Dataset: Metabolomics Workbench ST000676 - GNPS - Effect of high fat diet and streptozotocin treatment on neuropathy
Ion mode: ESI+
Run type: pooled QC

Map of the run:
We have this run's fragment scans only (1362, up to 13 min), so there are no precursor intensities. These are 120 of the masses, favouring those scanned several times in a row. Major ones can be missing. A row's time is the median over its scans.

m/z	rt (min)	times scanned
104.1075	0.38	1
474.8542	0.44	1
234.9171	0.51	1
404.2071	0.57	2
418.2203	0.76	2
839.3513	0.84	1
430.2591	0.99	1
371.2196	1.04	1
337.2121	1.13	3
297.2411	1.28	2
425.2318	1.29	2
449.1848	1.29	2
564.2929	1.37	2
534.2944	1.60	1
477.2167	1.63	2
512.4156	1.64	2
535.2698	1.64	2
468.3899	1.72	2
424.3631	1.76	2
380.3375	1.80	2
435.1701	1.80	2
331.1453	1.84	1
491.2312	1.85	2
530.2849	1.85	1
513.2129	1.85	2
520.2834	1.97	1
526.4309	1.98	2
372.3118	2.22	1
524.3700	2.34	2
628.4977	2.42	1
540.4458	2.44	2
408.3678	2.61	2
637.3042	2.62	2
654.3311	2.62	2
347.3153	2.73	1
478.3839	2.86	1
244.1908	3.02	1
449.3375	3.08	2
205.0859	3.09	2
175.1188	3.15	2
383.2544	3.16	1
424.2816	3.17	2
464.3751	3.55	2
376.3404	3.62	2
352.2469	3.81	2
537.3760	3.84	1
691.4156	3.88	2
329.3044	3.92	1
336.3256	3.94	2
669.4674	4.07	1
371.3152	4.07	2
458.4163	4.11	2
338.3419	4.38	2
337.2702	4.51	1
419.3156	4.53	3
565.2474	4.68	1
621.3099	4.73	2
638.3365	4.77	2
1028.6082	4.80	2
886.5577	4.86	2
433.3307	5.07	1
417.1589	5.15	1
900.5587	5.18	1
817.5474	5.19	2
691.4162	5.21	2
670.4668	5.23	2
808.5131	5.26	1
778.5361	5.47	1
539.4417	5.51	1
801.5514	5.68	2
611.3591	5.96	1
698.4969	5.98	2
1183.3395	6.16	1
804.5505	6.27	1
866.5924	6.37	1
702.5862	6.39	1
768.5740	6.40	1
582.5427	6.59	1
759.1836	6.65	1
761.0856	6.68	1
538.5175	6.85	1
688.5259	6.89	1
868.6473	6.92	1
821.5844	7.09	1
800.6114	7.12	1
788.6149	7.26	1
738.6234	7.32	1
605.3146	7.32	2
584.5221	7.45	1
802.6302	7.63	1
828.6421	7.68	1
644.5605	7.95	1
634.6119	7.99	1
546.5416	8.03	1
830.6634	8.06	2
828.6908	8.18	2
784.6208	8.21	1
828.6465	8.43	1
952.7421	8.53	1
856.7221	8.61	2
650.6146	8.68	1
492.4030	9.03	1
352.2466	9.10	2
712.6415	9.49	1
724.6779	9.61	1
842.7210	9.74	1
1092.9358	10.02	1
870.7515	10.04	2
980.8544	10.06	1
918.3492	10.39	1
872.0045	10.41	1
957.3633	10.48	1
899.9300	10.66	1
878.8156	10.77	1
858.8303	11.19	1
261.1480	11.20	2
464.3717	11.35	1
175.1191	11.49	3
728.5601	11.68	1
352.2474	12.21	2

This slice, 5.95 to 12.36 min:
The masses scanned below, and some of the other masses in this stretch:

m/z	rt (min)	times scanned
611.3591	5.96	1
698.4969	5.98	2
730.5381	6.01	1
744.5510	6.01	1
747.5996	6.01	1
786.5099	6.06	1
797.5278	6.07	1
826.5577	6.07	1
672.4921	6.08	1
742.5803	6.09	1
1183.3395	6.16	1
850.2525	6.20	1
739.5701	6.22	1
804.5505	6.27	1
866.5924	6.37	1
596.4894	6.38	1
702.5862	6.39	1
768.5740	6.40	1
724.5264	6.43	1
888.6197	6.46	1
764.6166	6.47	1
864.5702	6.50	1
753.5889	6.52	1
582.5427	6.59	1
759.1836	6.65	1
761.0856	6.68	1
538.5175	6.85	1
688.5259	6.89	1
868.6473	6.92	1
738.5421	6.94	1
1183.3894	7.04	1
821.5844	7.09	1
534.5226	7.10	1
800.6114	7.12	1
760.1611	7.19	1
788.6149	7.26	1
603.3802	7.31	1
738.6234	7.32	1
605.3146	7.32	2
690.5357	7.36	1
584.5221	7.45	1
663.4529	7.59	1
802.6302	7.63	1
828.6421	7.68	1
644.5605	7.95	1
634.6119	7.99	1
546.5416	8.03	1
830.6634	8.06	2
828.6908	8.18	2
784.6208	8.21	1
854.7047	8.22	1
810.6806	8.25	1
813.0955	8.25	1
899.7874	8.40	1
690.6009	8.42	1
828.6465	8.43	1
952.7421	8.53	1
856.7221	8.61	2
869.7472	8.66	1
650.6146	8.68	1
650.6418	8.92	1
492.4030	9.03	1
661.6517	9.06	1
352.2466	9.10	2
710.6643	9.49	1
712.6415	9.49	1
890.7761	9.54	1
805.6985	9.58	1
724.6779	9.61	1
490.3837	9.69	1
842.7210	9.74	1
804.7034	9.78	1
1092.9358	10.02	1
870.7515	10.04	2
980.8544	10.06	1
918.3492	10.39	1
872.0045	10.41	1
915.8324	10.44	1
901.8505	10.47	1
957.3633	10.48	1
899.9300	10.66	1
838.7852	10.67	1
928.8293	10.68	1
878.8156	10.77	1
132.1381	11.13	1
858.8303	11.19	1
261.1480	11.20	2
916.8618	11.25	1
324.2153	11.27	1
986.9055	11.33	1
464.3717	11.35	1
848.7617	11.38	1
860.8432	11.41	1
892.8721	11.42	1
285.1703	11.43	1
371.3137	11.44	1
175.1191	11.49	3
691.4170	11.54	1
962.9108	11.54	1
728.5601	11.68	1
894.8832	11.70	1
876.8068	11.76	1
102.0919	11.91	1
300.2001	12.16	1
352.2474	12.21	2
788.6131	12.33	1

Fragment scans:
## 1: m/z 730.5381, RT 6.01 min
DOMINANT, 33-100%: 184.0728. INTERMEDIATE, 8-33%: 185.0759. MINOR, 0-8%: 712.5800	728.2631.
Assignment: Lipid: PC 32:2 (C40H76NO8P, [M+H]+).
Peak formulas, by exact mass:
  184.0728 C5H15NO4P+

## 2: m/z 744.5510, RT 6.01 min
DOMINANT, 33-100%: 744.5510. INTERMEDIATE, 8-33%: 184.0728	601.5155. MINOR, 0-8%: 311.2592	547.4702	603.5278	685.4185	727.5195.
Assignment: Ion formula probably C41H79NO8P+. Estimated probability 0.77. Likely class: Glycerophospholipids.
Peak formulas, by exact mass:
  744.5510 C41H79NO8P+ (precursor)
  601.5155 C39H69O4+
  547.4702 C35H63O4+
  311.2592 C19H35O3+
  184.0728 C5H15NO4P+

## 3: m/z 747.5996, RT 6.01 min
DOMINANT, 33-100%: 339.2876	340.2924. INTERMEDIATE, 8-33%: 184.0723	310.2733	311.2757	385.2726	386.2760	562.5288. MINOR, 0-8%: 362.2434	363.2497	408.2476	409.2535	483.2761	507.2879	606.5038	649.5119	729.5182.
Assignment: Ion formula probably C41H84N2O7P+. Estimated probability 0.75.
Peak formulas, by exact mass:
  562.5288 C33H73NO3P+
  362.2434 C18H37NO4P+
  339.2876 C21H39O3+
  311.2757 C23H35+
  310.2733 C19H36NO2+
  184.0723 C5H15NO4P+

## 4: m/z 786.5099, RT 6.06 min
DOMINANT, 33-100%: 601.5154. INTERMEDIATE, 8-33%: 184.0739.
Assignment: Ion formula probably C45H73NO8P+. This scan alone may not settle the call. Estimated probability 0.71.
Peak formulas, by exact mass:
  601.5154 C39H69O4+
  184.0739 C5H15NO4P+

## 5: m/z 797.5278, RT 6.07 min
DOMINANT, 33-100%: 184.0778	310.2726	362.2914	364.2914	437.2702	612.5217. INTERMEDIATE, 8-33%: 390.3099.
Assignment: Ion formula probably C42H79NaO10P+. This scan alone may not settle the call.

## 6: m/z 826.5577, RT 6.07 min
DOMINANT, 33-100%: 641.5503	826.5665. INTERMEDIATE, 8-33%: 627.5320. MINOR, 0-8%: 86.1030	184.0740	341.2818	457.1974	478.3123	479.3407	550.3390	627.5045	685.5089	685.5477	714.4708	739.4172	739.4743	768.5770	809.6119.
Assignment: phosphatidylserine; PS 39:4; C45H80NO10P; [M+H]+.
Peak formulas, by exact mass:
  826.5665 C45H81NO10P+ (precursor)
  685.5089 C42H69O7+
  641.5503 C42H73O4+
  627.5320 C41H71O4+
  457.1974 C22H34O8P+
  341.2818 C24H37O+

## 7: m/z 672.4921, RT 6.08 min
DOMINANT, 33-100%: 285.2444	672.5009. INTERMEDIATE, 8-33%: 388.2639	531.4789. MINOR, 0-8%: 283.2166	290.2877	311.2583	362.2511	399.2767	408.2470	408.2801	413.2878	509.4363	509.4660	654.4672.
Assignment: A weak lead: PE O-32:3, C37H70NO7P, [M+H]+. Estimated probability 0.65.
Peak formulas, by exact mass:
  672.5009 C37H71NO7P+ (precursor)
  531.4789 C35H63O3+
  388.2639 C20H39NO4P+
  311.2583 C19H35O3+
  285.2444 C17H33O3+

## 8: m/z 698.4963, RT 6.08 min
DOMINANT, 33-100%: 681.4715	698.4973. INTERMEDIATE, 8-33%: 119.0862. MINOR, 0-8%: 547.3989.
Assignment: Ion formula probably C42H68NO7+. Estimated probability 0.58.
Structure candidates for C42H64O7 [M+NH4]+, most likely first:
  CCCCCCCCCCCCCCCCCC(=O)OCC(O)C1OC(c2ccc(C)c(C)c2)OC2COC(c3ccc(C)c(C)c3)OC21: 14%
  none of these: 86%
Peak formulas, by exact mass:
  698.4973 C42H68NO7+ (precursor)
  681.4715 C42H65O7+
  547.3989 C33H55O6+
  119.0862 C9H11+

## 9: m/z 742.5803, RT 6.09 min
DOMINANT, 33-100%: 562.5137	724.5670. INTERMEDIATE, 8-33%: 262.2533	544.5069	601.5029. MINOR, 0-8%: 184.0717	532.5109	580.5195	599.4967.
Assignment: Ion formula C42H80NO9+; adduct and structure open.

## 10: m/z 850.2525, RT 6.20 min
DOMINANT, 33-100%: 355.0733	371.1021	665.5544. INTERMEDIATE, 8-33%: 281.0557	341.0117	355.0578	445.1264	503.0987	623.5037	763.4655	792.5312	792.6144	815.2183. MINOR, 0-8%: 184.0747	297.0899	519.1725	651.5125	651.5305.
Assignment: Likely siloxane background ion. This scan alone may not settle the call. Estimated probability 0.93.

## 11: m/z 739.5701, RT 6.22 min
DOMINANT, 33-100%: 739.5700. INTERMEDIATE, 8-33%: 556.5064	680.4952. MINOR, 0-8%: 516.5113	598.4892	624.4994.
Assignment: Ion C40H81N2NaO6P+, likely [M+Na]+ of C40H81N2O6P; structure open. Estimated probability 0.88. Likely class: Sphingolipids.
Peak formulas, by exact mass:
  739.5700 C40H81N2NaO6P+ (precursor)
  680.4952 C37H72NNaO6P+

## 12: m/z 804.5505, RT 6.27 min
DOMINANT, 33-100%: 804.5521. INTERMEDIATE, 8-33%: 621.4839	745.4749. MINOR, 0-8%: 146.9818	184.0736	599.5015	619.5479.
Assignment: Ion C44H80NNaO8P+, likely [M+Na]+ of C44H80NO8P; structure open. Estimated probability 0.74. Likely class: Glycerophospholipids.
Peak formulas, by exact mass:
  804.5521 C44H80NNaO8P+ (precursor)
  745.4749 C41H71NaO8P+

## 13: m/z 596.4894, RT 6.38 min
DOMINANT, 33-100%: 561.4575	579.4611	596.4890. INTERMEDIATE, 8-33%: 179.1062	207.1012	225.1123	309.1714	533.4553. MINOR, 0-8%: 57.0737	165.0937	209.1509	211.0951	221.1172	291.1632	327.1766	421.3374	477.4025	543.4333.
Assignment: Ion formula probably C35H66NO6+. Estimated probability 0.66.
Peak formulas, by exact mass:
  596.4890 C35H66NO6+ (precursor)
  579.4611 C35H63O6+
  533.4553 C34H61O4+
  309.1714 C17H25O5+
  225.1123 C12H17O4+
  221.1172 C13H17O3+
  207.1012 C12H15O3+
  179.1062 C11H15O2+

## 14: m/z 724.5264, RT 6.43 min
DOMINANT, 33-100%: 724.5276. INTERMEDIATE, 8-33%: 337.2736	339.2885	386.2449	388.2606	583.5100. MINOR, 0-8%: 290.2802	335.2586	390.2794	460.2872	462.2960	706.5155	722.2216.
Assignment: A weak lead: PE O-36:5, C41H74NO7P, [M+H]+. Estimated probability 0.64.
Peak formulas, by exact mass:
  724.5276 C41H75NO7P+ (precursor)
  706.5155 C41H73NO6P+
  583.5100 C39H67O3+
  462.2960 C23H45NO6P+
  388.2606 C20H39NO4P+
  386.2449 C20H37NO4P+
  339.2885 C21H39O3+
  337.2736 C21H37O3+
  335.2586 C21H35O3+

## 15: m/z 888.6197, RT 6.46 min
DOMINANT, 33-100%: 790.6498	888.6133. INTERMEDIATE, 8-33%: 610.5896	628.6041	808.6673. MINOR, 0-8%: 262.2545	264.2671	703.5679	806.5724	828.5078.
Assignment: Ion formula C48H90NO11S+; adduct and structure open.

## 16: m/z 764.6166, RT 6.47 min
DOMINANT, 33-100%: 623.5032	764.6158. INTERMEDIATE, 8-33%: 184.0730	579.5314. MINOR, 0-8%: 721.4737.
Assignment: A weak lead: PC O-34:0;O, C42H86NO8P, [M+H]+. Estimated probability 0.62.
Peak formulas, by exact mass:
  764.6158 C42H87NO8P+ (precursor)
  623.5032 C34H72O7P+
  579.5314 C37H71O4+
  184.0730 C5H15NO4P+

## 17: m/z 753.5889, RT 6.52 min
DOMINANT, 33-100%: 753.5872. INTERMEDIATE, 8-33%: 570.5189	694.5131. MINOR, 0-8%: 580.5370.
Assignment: Probably SM 36:1;O2, C41H83N2O6P, as [M+Na]+. Estimated probability 0.89.
Peak formulas, by exact mass:
  753.5872 C41H83N2NaO6P+ (precursor)
  694.5131 C38H74NNaO6P+

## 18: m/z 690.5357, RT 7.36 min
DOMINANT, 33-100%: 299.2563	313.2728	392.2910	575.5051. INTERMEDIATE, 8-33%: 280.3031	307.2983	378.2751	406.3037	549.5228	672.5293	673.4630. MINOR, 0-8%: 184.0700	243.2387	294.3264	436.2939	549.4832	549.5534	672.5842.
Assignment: Ion C38H77NO7P+, likely [M+H]+ of C38H76NO7P; structure open. Estimated probability 0.91. Likely class: Glycerophospholipids.
Peak formulas, by exact mass:
  672.5293 C38H75NO6P+
  575.5051 C37H67O4+
  549.5228 C36H69O3+
  392.2910 C20H43NO4P+
  378.2751 C19H41NO4P+
  313.2728 C19H37O3+
  307.2983 C21H39O+
  299.2563 C18H35O3+

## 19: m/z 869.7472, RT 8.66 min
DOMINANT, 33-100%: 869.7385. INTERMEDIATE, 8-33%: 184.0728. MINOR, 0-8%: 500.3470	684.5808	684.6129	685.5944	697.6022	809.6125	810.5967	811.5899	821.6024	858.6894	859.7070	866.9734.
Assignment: [M+H]+ of SM 46:2;O2, C51H101N2O6P (rule-based lipid annotation).
Peak formulas, by exact mass:
  869.7385 C51H102N2O6P+ (precursor)
  697.6022 C41H82N2O4P+
  685.5944 C41H82O5P+
  500.3470 C27H51NO5P+
  184.0728 C5H15NO4P+

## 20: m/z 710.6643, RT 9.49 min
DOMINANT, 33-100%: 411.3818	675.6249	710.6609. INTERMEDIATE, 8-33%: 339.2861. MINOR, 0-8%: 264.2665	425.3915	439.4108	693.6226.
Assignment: Ion C44H88NO5+, likely [M+NH4]+ of C44H84O5; structure open. Estimated probability 0.99. Likely class: Glycerolipids.
Peak formulas, by exact mass:
  710.6609 C44H88NO5+ (precursor)
  675.6249 C44H83O4+
  411.3818 C26H51O3+

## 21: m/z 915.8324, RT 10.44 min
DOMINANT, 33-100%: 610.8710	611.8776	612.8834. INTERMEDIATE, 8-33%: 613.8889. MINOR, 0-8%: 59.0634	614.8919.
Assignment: Ion formula probably C59H111O6+. Another ion of the same compound would help confirm this. Some main peaks are unassigned, so the spectrum may be mixed.

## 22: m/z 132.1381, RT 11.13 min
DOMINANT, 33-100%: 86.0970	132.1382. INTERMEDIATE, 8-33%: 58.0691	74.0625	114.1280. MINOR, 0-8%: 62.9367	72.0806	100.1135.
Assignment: Ion C7H18NO+, likely [M+H]+ of C7H17NO; structure open. Estimated probability 0.84. Likely class: Organonitrogen compounds. This scan alone may not settle the call.
Peak formulas, by exact mass:
  132.1382 C7H18NO+ (precursor)
  114.1280 C7H16N+
  86.0970 C5H12N+

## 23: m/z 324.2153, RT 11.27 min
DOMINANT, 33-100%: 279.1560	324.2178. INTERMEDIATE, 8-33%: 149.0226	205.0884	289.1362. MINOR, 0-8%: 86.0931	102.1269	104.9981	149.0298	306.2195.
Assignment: Ion formula probably C18H30NO4+. This scan alone may not settle the call.

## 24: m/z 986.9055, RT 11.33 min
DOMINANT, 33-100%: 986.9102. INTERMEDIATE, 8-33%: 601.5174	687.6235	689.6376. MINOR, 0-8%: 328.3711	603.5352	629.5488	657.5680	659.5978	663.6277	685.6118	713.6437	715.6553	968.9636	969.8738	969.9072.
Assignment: triacylglycerol; TG 60:3; C63H116O6; [M+NH4]+.
Peak formulas, by exact mass:
  986.9102 C63H120NO6+ (precursor)
  685.6118 C45H81O4+
  663.6277 C43H83O4+
  659.5978 C43H79O4+
  629.5488 C41H73O4+
  603.5352 C39H71O4+
  601.5174 C39H69O4+

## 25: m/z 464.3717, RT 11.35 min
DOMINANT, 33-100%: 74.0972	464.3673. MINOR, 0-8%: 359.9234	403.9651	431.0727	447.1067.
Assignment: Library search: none. Tentative formulas, best first: C28H50NO4+, score 0.22. Low-mass fragments fit 74.0972 C4H12N+.

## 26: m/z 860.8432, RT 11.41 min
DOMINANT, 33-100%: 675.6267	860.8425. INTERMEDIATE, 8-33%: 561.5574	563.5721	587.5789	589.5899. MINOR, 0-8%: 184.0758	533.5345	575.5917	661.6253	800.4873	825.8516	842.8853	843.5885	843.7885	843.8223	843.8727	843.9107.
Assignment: Ion formula probably C56H110NO4+. Estimated probability 0.52.
Peak formulas, by exact mass:
  860.8425 C56H110NO4+ (precursor)
  843.8223 C56H107O4+
  675.6267 C44H83O4+
  589.5899 C40H77O2+
  587.5789 C40H75O2+
  561.5574 C38H73O2+

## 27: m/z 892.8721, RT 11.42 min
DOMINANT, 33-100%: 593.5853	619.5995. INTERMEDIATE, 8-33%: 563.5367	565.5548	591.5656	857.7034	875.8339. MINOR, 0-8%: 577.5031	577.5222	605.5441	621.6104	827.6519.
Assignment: Ion formula probably C57H114NO5+.
Peak formulas, by exact mass:
  619.5995 C41H79O3+
  593.5853 C39H77O3+
  565.5548 C37H73O3+
  563.5367 C37H71O3+

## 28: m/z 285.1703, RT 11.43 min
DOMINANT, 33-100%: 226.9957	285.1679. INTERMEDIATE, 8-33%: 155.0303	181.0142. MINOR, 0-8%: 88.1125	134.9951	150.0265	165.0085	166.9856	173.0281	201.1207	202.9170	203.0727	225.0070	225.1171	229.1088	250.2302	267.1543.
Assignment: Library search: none. No confident formula. Neutral losses: C4H8 to 229.1088. Low-mass fragments fit 88.1125 C5H14N+.

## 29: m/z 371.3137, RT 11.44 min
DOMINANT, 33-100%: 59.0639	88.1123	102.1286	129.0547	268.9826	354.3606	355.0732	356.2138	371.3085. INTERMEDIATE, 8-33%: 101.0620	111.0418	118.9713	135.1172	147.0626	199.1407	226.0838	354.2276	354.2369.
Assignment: Ion formula probably C22H43O4+. This scan alone may not settle the call.

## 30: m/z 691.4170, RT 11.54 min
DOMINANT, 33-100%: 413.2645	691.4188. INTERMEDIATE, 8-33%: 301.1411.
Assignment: Ion formula probably C40H60NaO8+. This scan alone may not settle the call. Estimated probability 0.87.
Peak formulas, by exact mass:
  691.4188 C40H60NaO8+ (precursor)
  413.2645 C24H38NaO4+
  301.1411 C16H22NaO4+

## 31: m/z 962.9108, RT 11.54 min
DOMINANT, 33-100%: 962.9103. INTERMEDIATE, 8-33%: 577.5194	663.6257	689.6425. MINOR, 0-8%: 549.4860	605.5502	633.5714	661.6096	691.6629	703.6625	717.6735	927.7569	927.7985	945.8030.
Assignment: [M+NH4]+ of TG 58:1, C61H116O6 (rule-based lipid annotation).
Peak formulas, by exact mass:
  962.9103 C61H120NO6+ (precursor)
  703.6625 C46H87O4+
  691.6629 C45H87O4+
  689.6425 C45H85O4+
  663.6257 C43H83O4+
  661.6096 C43H81O4+
  605.5502 C39H73O4+
  577.5194 C37H69O4+
  549.4860 C35H65O4+

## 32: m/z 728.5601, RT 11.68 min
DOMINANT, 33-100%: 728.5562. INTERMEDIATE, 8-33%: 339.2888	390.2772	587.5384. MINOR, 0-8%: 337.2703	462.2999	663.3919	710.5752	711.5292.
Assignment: [M+H]+ of PE O-36:3, C41H78NO7P. Estimated probability 0.94.
Peak formulas, by exact mass:
  728.5562 C41H79NO7P+ (precursor)
  711.5292 C41H76O7P+
  587.5384 C39H71O3+
  462.2999 C23H45NO6P+
  339.2888 C21H39O3+

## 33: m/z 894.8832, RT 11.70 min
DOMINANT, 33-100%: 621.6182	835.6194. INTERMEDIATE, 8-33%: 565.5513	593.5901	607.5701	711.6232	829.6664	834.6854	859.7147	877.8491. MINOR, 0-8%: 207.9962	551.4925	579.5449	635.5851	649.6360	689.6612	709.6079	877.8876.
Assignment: Ion formula probably C57H116NO5+.
Peak formulas, by exact mass:
  621.6182 C41H81O3+
  593.5901 C39H77O3+

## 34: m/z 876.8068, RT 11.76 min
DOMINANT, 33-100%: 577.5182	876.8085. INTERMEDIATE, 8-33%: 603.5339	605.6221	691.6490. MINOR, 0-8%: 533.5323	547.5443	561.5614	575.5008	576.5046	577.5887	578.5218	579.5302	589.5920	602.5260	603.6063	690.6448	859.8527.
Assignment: Ion formula C55H106NO6+; adduct and structure open. Estimated probability 0.99. Likely class: Glycerolipids.
Peak formulas, by exact mass:
  876.8085 C55H106NO6+ (precursor)
  605.6221 C41H81O2+
  603.6063 C41H79O2+
  603.5339 C39H71O4+
  589.5920 C40H77O2+
  577.5887 C39H77O2+
  577.5182 C37H69O4+
  575.5008 C37H67O4+
  561.5614 C38H73O2+
  547.5443 C37H71O2+
  533.5323 C36H69O2+

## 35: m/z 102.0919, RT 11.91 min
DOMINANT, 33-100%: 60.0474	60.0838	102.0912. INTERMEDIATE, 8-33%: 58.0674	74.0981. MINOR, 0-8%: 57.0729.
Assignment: Ion formula probably C5H12NO+.

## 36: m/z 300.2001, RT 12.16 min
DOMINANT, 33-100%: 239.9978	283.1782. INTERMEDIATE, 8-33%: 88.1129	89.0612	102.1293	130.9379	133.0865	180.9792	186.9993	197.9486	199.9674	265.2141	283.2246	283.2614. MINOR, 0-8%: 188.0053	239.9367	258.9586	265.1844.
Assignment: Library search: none. No confident formula. Low-mass fragments fit 88.1129 C5H14N+.

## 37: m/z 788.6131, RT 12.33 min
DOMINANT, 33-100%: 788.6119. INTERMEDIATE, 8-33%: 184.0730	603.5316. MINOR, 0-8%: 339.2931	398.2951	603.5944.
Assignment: Fragments are those of a phosphatidylcholine. Mass fits PC 36:1, C44H86NO8P, as [M+H]+. Sum composition; the individual chains are not resolved.
Peak formulas, by exact mass:
  788.6119 C44H87NO8P+ (precursor)
  603.5316 C39H71O4+
  184.0730 C5H15NO4P+

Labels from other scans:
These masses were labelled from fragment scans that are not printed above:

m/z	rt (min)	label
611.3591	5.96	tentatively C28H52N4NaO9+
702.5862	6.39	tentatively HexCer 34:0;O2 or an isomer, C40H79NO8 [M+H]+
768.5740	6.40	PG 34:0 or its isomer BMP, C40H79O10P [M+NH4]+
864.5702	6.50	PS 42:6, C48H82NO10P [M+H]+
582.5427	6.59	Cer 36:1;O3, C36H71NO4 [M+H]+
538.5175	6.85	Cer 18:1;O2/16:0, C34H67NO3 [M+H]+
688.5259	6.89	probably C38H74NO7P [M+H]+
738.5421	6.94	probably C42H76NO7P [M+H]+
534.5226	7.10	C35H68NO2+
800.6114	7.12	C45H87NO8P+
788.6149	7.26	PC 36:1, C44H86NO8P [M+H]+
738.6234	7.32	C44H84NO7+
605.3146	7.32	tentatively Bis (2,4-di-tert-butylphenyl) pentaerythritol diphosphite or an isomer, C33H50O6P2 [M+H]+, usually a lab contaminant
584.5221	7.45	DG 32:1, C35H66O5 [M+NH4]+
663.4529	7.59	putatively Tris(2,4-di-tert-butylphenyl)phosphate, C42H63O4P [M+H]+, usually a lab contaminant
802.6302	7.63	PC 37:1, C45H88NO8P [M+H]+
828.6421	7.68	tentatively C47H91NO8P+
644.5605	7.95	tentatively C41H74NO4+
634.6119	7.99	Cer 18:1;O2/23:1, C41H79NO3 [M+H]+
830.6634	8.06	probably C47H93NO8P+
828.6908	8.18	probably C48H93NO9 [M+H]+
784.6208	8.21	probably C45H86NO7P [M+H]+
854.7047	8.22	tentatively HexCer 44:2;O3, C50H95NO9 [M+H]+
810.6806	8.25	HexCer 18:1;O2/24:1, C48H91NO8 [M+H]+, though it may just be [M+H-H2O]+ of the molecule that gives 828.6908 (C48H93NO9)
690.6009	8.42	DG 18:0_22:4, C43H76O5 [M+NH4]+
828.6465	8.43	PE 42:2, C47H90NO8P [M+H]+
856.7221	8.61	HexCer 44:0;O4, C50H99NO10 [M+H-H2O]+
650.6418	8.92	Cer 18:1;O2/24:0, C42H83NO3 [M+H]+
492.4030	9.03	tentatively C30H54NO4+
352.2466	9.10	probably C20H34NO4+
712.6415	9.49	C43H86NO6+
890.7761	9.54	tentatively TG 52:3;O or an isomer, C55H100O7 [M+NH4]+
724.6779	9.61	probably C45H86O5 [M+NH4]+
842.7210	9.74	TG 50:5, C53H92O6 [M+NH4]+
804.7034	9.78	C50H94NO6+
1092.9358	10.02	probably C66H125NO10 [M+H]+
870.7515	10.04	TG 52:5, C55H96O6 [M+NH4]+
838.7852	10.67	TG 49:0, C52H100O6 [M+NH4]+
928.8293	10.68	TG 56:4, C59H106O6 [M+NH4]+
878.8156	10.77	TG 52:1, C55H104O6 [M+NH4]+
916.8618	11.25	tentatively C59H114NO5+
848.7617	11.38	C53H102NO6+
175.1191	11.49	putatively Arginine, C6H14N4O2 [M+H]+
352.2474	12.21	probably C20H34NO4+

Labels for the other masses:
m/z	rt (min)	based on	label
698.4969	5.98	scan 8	tentatively C42H68NO7+
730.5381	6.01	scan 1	PC 32:2, C40H76NO8P [M+H]+
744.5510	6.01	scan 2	tentatively C41H79NO8P+
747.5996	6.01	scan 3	tentatively C41H84N2O7P+
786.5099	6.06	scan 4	tentatively C45H73NO8P+
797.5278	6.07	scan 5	tentatively C42H79NaO10P+
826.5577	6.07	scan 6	PS 39:4, C45H80NO10P [M+H]+
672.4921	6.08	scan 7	tentatively PE O-32:3, C37H70NO7P [M+H]+
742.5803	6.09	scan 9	probably C42H80NO9+
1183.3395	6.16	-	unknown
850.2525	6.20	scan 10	probably a siloxane background ion
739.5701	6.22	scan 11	probably C40H81N2O6P [M+Na]+
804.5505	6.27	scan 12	probably C44H80NO8P [M+Na]+
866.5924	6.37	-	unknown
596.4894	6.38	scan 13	tentatively C35H66NO6+
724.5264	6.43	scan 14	tentatively PE O-36:5, C41H74NO7P [M+H]+
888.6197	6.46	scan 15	probably C48H90NO11S+
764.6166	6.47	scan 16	tentatively PC O-34:0;O, C42H86NO8P [M+H]+
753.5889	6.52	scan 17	likely SM 36:1;O2, C41H83N2O6P [M+Na]+
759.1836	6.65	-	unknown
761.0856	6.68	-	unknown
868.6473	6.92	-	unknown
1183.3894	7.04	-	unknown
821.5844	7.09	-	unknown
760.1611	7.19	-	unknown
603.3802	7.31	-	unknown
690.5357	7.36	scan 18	probably C38H76NO7P [M+H]+
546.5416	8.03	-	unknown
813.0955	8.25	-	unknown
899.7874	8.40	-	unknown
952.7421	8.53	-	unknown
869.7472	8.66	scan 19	SM 46:2;O2, C51H101N2O6P [M+H]+
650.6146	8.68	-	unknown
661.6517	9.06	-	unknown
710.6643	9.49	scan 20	probably C44H84O5 [M+NH4]+
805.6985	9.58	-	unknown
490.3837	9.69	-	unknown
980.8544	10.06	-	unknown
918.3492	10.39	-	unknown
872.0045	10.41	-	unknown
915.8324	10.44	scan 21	tentatively C59H111O6+ (the spectrum may be mixed)
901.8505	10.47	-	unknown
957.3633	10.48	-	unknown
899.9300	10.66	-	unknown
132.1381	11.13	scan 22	probably C7H17NO [M+H]+
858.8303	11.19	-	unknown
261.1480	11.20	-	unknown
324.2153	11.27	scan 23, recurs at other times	tentatively C18H30NO4+ (perhaps background, or a peak's tail)
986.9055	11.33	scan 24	TG 60:3, C63H116O6 [M+NH4]+
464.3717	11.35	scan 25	unknown
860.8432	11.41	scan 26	tentatively C56H110NO4+
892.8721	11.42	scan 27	tentatively C57H114NO5+
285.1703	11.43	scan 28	unknown
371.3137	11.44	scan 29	tentatively C22H43O4+
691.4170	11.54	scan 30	tentatively C40H60NaO8+
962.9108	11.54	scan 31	TG 58:1, C61H116O6 [M+NH4]+
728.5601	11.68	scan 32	PE O-36:3, C41H78NO7P [M+H]+
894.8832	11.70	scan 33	tentatively C57H116NO5+
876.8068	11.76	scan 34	C55H106NO6+
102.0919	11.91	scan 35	tentatively C5H12NO+
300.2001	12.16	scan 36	unknown
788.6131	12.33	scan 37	PC 36:1, C44H86NO8P [M+H]+